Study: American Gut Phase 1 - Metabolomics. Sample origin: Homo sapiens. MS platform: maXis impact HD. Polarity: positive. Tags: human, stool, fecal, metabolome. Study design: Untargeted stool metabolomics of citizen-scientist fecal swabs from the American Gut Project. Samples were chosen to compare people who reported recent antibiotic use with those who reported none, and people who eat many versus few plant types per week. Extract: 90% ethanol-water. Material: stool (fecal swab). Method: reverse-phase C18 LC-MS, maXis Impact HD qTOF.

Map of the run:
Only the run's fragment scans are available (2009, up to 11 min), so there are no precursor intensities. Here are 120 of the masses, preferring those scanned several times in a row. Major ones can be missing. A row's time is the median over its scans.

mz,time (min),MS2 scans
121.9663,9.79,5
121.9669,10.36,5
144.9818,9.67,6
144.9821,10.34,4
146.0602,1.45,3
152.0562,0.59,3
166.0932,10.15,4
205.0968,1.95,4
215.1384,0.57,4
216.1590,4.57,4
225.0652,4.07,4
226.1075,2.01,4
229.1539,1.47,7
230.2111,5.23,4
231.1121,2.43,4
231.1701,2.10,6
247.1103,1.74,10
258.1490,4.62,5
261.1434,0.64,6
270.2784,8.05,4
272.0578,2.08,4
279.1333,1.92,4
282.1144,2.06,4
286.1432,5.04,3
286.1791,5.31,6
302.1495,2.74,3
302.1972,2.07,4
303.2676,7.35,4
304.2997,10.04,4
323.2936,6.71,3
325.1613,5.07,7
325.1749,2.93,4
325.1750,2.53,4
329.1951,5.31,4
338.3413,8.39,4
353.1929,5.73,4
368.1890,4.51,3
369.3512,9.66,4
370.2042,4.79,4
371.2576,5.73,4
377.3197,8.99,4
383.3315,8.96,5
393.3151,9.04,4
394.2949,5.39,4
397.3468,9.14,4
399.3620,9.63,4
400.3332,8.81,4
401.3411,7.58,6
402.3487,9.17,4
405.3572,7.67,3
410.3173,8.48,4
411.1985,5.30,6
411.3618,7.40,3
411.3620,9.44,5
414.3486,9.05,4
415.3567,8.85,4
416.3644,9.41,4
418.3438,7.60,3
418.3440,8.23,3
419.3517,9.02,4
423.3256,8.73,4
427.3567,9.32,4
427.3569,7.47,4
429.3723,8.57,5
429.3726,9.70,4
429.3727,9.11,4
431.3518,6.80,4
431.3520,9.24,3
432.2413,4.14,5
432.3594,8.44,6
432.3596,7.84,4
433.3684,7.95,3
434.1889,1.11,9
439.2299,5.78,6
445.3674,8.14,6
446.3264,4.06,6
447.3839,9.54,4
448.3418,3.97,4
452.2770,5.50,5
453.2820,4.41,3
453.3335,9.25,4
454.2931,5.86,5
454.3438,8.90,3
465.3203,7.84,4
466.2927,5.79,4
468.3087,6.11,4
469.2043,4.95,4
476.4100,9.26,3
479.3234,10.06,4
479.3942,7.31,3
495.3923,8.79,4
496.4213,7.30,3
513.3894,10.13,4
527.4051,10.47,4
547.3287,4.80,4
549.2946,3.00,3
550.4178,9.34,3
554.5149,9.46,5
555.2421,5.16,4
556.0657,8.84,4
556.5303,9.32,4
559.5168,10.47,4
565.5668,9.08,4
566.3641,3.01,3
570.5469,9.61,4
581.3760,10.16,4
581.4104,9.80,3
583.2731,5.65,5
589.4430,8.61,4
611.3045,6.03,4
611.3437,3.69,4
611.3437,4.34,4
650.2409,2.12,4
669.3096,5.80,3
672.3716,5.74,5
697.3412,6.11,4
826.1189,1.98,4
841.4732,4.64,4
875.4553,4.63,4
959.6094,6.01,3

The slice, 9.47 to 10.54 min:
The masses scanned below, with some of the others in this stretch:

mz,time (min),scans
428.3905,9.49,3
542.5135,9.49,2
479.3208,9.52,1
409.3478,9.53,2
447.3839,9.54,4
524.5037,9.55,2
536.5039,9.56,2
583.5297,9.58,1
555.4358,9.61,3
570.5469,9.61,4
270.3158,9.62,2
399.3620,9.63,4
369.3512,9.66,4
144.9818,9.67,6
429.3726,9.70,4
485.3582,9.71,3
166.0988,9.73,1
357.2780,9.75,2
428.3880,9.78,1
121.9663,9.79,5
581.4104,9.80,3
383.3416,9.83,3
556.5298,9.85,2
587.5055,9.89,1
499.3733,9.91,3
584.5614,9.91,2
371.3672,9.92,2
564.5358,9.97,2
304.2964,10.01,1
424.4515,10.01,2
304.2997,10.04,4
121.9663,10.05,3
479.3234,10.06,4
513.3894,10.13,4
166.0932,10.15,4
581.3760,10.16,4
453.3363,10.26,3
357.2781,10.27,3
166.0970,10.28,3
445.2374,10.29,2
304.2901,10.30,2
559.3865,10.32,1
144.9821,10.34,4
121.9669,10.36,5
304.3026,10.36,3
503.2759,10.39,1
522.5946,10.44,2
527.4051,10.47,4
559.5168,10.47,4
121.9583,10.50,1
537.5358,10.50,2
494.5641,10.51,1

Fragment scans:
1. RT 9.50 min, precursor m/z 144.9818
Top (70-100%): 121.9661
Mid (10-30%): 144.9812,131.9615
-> Reads as inorganic or metal-containing ion. Estimated probability 0.80.

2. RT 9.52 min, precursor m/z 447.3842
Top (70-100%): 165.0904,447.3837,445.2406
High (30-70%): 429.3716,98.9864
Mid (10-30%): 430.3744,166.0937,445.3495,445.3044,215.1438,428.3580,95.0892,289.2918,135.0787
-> The ion is C29H51O3+. This scan alone may not settle the call.

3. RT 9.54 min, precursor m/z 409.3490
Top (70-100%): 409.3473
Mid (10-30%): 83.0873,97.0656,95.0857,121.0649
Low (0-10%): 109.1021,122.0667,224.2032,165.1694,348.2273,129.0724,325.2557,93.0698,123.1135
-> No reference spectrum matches. No confident formula. By mass alone: 121.0649 C8H9O+, 95.0857 C7H11+, 93.0698 C7H9+.

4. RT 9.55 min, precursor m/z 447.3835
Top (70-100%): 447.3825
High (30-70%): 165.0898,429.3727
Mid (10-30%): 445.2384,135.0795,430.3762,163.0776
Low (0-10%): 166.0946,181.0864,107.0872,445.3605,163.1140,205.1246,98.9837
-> The ion is C29H51O3+. This scan alone may not settle the call.

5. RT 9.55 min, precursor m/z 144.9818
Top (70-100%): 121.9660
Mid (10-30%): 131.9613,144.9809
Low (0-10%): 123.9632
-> Reads as inorganic or metal-containing ion. Estimated probability 0.80.

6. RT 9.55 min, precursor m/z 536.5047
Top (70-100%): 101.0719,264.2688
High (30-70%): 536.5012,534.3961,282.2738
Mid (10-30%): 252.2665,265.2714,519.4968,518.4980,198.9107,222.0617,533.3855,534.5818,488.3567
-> The ion is C34H66NO3+. This scan alone may not settle the call. Much of the strong signal is not assigned to this ion.

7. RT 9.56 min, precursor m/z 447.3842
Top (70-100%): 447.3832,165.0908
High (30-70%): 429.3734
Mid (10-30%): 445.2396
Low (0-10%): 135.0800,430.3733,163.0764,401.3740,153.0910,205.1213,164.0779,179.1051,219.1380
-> The ion is C29H51O3+. This scan alone may not settle the call. Estimated probability 0.93.
Structure candidates for C29H50O3 [M+H]+, most likely first:
  Tocopherylquinone, CC1=C(C)C(=O)C(CCC(C)(O)CCCC(C)CCCC(C)CCCC(C)C)=C(C)C1=O (0.27)
  Cc1c(O)c(C)c2c(c1CO)OC(C)(CCCC(C)CCCC(C)CCCC(C)C)CC2 (0.09)
  13-hydroxy-alpha-tocopherol, Cc1c(C)c2c(c(C)c1O)CCC(C)(CCCC(C)CCCC(C)CCCC(C)CO)O2 (0.04)
  Cc1c(C)c2c(c(C)c1O)CCC(C)(CCCC(C)CC(O)CC(C)CCCC(C)C)O2 (0.03)
  Cc1c(C)c2c(c(C)c1O)CCC(C)(CCCC(C)CCCC(C)CCCC(C)(C)O)O2 (0.03)
  not listed (0.54)
Assigned peaks:
  447.3832 C29H51O3+ (precursor)
  429.3734 C29H49O2+ loss of H2O
  219.1380 C14H19O2+
  165.0908 C10H13O2+
  153.0910 C9H13O2+
  135.0800 C9H11O+

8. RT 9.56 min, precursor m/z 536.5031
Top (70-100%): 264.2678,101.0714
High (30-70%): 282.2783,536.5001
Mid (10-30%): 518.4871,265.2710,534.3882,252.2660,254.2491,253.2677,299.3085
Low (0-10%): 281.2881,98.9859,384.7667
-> Cer 18:1;O2/16:1, C34H65NO3, [M+H]+; ceramide by its class-specific fragments. Double-bond positions are not determined.
Assigned peaks:
  536.5001 C34H66NO3+ (precursor)
  282.2783 C18H36NO+
  264.2678 C18H34N+

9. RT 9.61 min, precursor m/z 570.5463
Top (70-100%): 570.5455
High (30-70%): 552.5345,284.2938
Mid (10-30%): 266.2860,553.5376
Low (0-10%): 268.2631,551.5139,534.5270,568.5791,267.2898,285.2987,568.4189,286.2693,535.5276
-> A weak lead: Cer 35:0;O3, C35H71NO4, [M+H]+. This scan alone may not settle the call. Estimated probability 0.54.
Assigned peaks:
  570.5455 C35H72NO4+ (precursor)
  552.5345 C35H70NO3+ loss of H2O
  284.2938 C18H38NO+
  268.2631 C17H34NO+

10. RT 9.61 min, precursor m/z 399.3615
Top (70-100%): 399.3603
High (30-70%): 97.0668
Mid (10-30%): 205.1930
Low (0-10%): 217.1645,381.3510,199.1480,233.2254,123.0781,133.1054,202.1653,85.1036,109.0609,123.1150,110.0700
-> Tentative composition C28H47O+.

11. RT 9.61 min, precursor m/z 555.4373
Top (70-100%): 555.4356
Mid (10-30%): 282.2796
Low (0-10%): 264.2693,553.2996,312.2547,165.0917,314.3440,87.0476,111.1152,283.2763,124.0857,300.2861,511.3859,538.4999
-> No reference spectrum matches. No confident formula. By mass alone: 165.0917 C10H13O2+.

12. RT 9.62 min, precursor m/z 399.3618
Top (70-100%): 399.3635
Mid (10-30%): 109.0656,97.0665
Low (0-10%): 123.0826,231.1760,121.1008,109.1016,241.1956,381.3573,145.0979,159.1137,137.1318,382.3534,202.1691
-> C28H47O+; most likely C28H46O as [M+H]+. No structure assigned. Estimated probability 0.94. Likely class: Steroids and steroid derivatives.
Structure candidates for C28H46O [M+H]+, most likely first:
  CCC(C)CCCC(C)C1CCC2C3CCC4=CC(=O)CCC4(C)C3CCC12C (0.21)
  campest-4-en-3-one, CC(C)C(C)CCC(C)C1CCC2C3CCC4=CC(=O)CCC4(C)C3CCC12C (0.18)
  CC(C)CCCC(C)C1CCC2C3C(C)CC4=CC(=O)CCC4(C)C3CCC12C (0.06)
  CCC(CCCC(C)C)C1CCC2C3CCC4=CC(=O)CCC4(C)C3CCC12C (0.05)
  not listed (0.50)
Assigned peaks:
  399.3635 C28H47O+ (precursor)
  241.1956 C18H25+
  137.1318 C10H17+
  121.1008 C9H13+
  109.1016 C8H13+
  109.0656 C7H9O+

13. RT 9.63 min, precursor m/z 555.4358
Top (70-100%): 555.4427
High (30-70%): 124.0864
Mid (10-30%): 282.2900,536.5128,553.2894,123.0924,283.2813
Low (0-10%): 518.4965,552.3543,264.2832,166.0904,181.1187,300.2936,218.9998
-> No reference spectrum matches. No confident formula. By mass alone: 124.0864 C6H10N3+.

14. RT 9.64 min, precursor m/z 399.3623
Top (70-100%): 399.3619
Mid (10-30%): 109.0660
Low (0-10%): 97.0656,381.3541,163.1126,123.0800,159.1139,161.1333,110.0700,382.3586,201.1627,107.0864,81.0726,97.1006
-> The ion is C28H47O+. This scan alone may not settle the call.

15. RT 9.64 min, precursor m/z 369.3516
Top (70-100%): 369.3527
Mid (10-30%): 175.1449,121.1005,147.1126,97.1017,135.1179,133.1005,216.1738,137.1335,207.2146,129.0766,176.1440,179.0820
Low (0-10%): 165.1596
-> The ion is C27H45+. This scan alone may not settle the call.

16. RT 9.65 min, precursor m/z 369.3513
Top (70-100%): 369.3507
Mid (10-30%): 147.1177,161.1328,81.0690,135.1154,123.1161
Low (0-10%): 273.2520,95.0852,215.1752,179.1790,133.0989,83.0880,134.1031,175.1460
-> Tentatively Cholesterol, CC(C)CCCC(C)C1CCC2C3CC=C4CC(O)CCC4(C)C3CCC12C or a related isomer (C27H46O, [M+H-H2O]+).

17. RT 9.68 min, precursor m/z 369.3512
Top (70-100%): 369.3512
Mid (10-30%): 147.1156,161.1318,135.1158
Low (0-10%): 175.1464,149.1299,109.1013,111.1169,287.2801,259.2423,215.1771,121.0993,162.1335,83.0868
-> The ion is C27H45+. This scan alone may not settle the call.

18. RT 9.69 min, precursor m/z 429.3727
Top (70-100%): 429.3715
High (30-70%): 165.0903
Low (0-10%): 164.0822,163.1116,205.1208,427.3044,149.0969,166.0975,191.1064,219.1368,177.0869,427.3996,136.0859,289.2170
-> C29H49O2+; most likely C29H48O2 as [M+H]+. No structure assigned. Estimated probability 0.72.
Assigned peaks:
  429.3715 C29H49O2+ (precursor)
  289.2170 C19H29O2+
  191.1064 C12H15O2+
  165.0903 C10H13O2+
  163.1116 C11H15O+
  149.0969 C10H13O+

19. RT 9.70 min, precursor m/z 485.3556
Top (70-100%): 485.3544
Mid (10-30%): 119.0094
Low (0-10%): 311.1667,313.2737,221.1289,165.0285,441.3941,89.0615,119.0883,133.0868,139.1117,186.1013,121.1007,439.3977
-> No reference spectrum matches. No confident formula. By mass alone: 139.1117 C9H15O+, 121.1007 C9H13+.

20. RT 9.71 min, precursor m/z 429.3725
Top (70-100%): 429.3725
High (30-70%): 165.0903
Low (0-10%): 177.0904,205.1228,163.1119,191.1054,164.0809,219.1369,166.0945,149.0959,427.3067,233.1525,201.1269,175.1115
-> C29H49O2+; most likely C29H48O2 as [M+H]+. No structure assigned. Estimated probability 0.72. Likely class: Prenol lipids.
Assigned peaks:
  429.3725 C29H49O2+ (precursor)
  205.1228 C13H17O2+
  201.1269 C14H17O+
  177.0904 C11H13O2+
  175.1115 C12H15O+
  165.0903 C10H13O2+
  163.1119 C11H15O+
  149.0959 C10H13O+

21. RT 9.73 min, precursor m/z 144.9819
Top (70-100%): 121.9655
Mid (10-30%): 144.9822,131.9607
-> Reads as inorganic or metal-containing ion. Estimated probability 0.80.

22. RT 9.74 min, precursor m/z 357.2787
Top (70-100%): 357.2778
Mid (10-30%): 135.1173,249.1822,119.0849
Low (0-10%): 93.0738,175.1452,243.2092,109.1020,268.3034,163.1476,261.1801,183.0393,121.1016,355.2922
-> Tentative composition C24H37O2+.

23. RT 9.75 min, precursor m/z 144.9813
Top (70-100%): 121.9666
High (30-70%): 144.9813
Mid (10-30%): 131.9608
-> Reads as inorganic or metal-containing ion. Estimated probability 0.80.

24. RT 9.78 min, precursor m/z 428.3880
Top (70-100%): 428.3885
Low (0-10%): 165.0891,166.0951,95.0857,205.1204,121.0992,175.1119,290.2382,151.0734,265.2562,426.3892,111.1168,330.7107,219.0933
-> Tentative composition C29H50NO+. Another ion of the same compound would help confirm this.

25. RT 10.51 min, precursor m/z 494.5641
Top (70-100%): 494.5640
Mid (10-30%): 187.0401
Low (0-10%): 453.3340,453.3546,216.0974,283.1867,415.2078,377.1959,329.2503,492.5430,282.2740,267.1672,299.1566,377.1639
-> Tentative composition C34H72N+. This scan alone may not settle the call.

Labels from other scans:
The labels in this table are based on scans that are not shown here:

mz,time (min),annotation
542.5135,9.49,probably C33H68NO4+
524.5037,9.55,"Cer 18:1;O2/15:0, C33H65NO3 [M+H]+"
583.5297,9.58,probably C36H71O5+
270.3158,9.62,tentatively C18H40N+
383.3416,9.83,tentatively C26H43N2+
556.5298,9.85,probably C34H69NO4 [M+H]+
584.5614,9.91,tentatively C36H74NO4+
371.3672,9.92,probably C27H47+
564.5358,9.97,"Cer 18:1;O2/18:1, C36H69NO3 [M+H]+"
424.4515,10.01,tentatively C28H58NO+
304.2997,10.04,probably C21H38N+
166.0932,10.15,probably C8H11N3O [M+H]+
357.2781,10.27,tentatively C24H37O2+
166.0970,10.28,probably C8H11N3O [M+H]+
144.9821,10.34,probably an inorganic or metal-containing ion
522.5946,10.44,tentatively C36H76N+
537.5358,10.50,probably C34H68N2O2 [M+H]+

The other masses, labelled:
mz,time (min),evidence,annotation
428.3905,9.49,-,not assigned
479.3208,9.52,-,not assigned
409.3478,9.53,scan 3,not assigned
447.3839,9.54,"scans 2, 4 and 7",probably C29H51O3+
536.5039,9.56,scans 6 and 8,"Cer 18:1;O2/16:1, C34H65NO3 [M+H]+"
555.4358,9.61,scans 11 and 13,not assigned
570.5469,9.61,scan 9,"tentatively Cer 35:0;O3, C35H71NO4 [M+H]+"
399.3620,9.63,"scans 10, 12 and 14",probably C28H46O [M+H]+
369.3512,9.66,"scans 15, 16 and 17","tentatively Cholesterol or an isomer, C27H46O [M+H-H2O]+"
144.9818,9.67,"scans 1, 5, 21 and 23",probably an inorganic or metal-containing ion
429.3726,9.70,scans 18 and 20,probably C29H48O2 [M+H]+
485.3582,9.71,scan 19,not assigned
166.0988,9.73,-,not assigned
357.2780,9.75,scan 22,tentatively C24H37O2+
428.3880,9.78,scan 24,tentatively C29H50NO+
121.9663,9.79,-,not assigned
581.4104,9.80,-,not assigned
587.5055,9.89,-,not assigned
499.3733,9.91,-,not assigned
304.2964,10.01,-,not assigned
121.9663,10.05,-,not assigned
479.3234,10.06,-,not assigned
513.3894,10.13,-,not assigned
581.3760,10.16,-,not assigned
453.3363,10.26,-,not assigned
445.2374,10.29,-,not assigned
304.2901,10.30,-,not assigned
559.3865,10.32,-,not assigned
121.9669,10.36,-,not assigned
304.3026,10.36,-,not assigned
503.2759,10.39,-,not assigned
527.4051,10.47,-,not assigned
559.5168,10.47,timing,probably [M+Na]+ of the molecule that gives 537.5358 (C34H68N2O2)
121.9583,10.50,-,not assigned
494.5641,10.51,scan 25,tentatively C34H72N+

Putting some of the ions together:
- At 10.50 min, 2 masses probably come from one molecule, C34H68N2O2: 537.5358 [M+H]+ and 559.5168 [M+Na]+.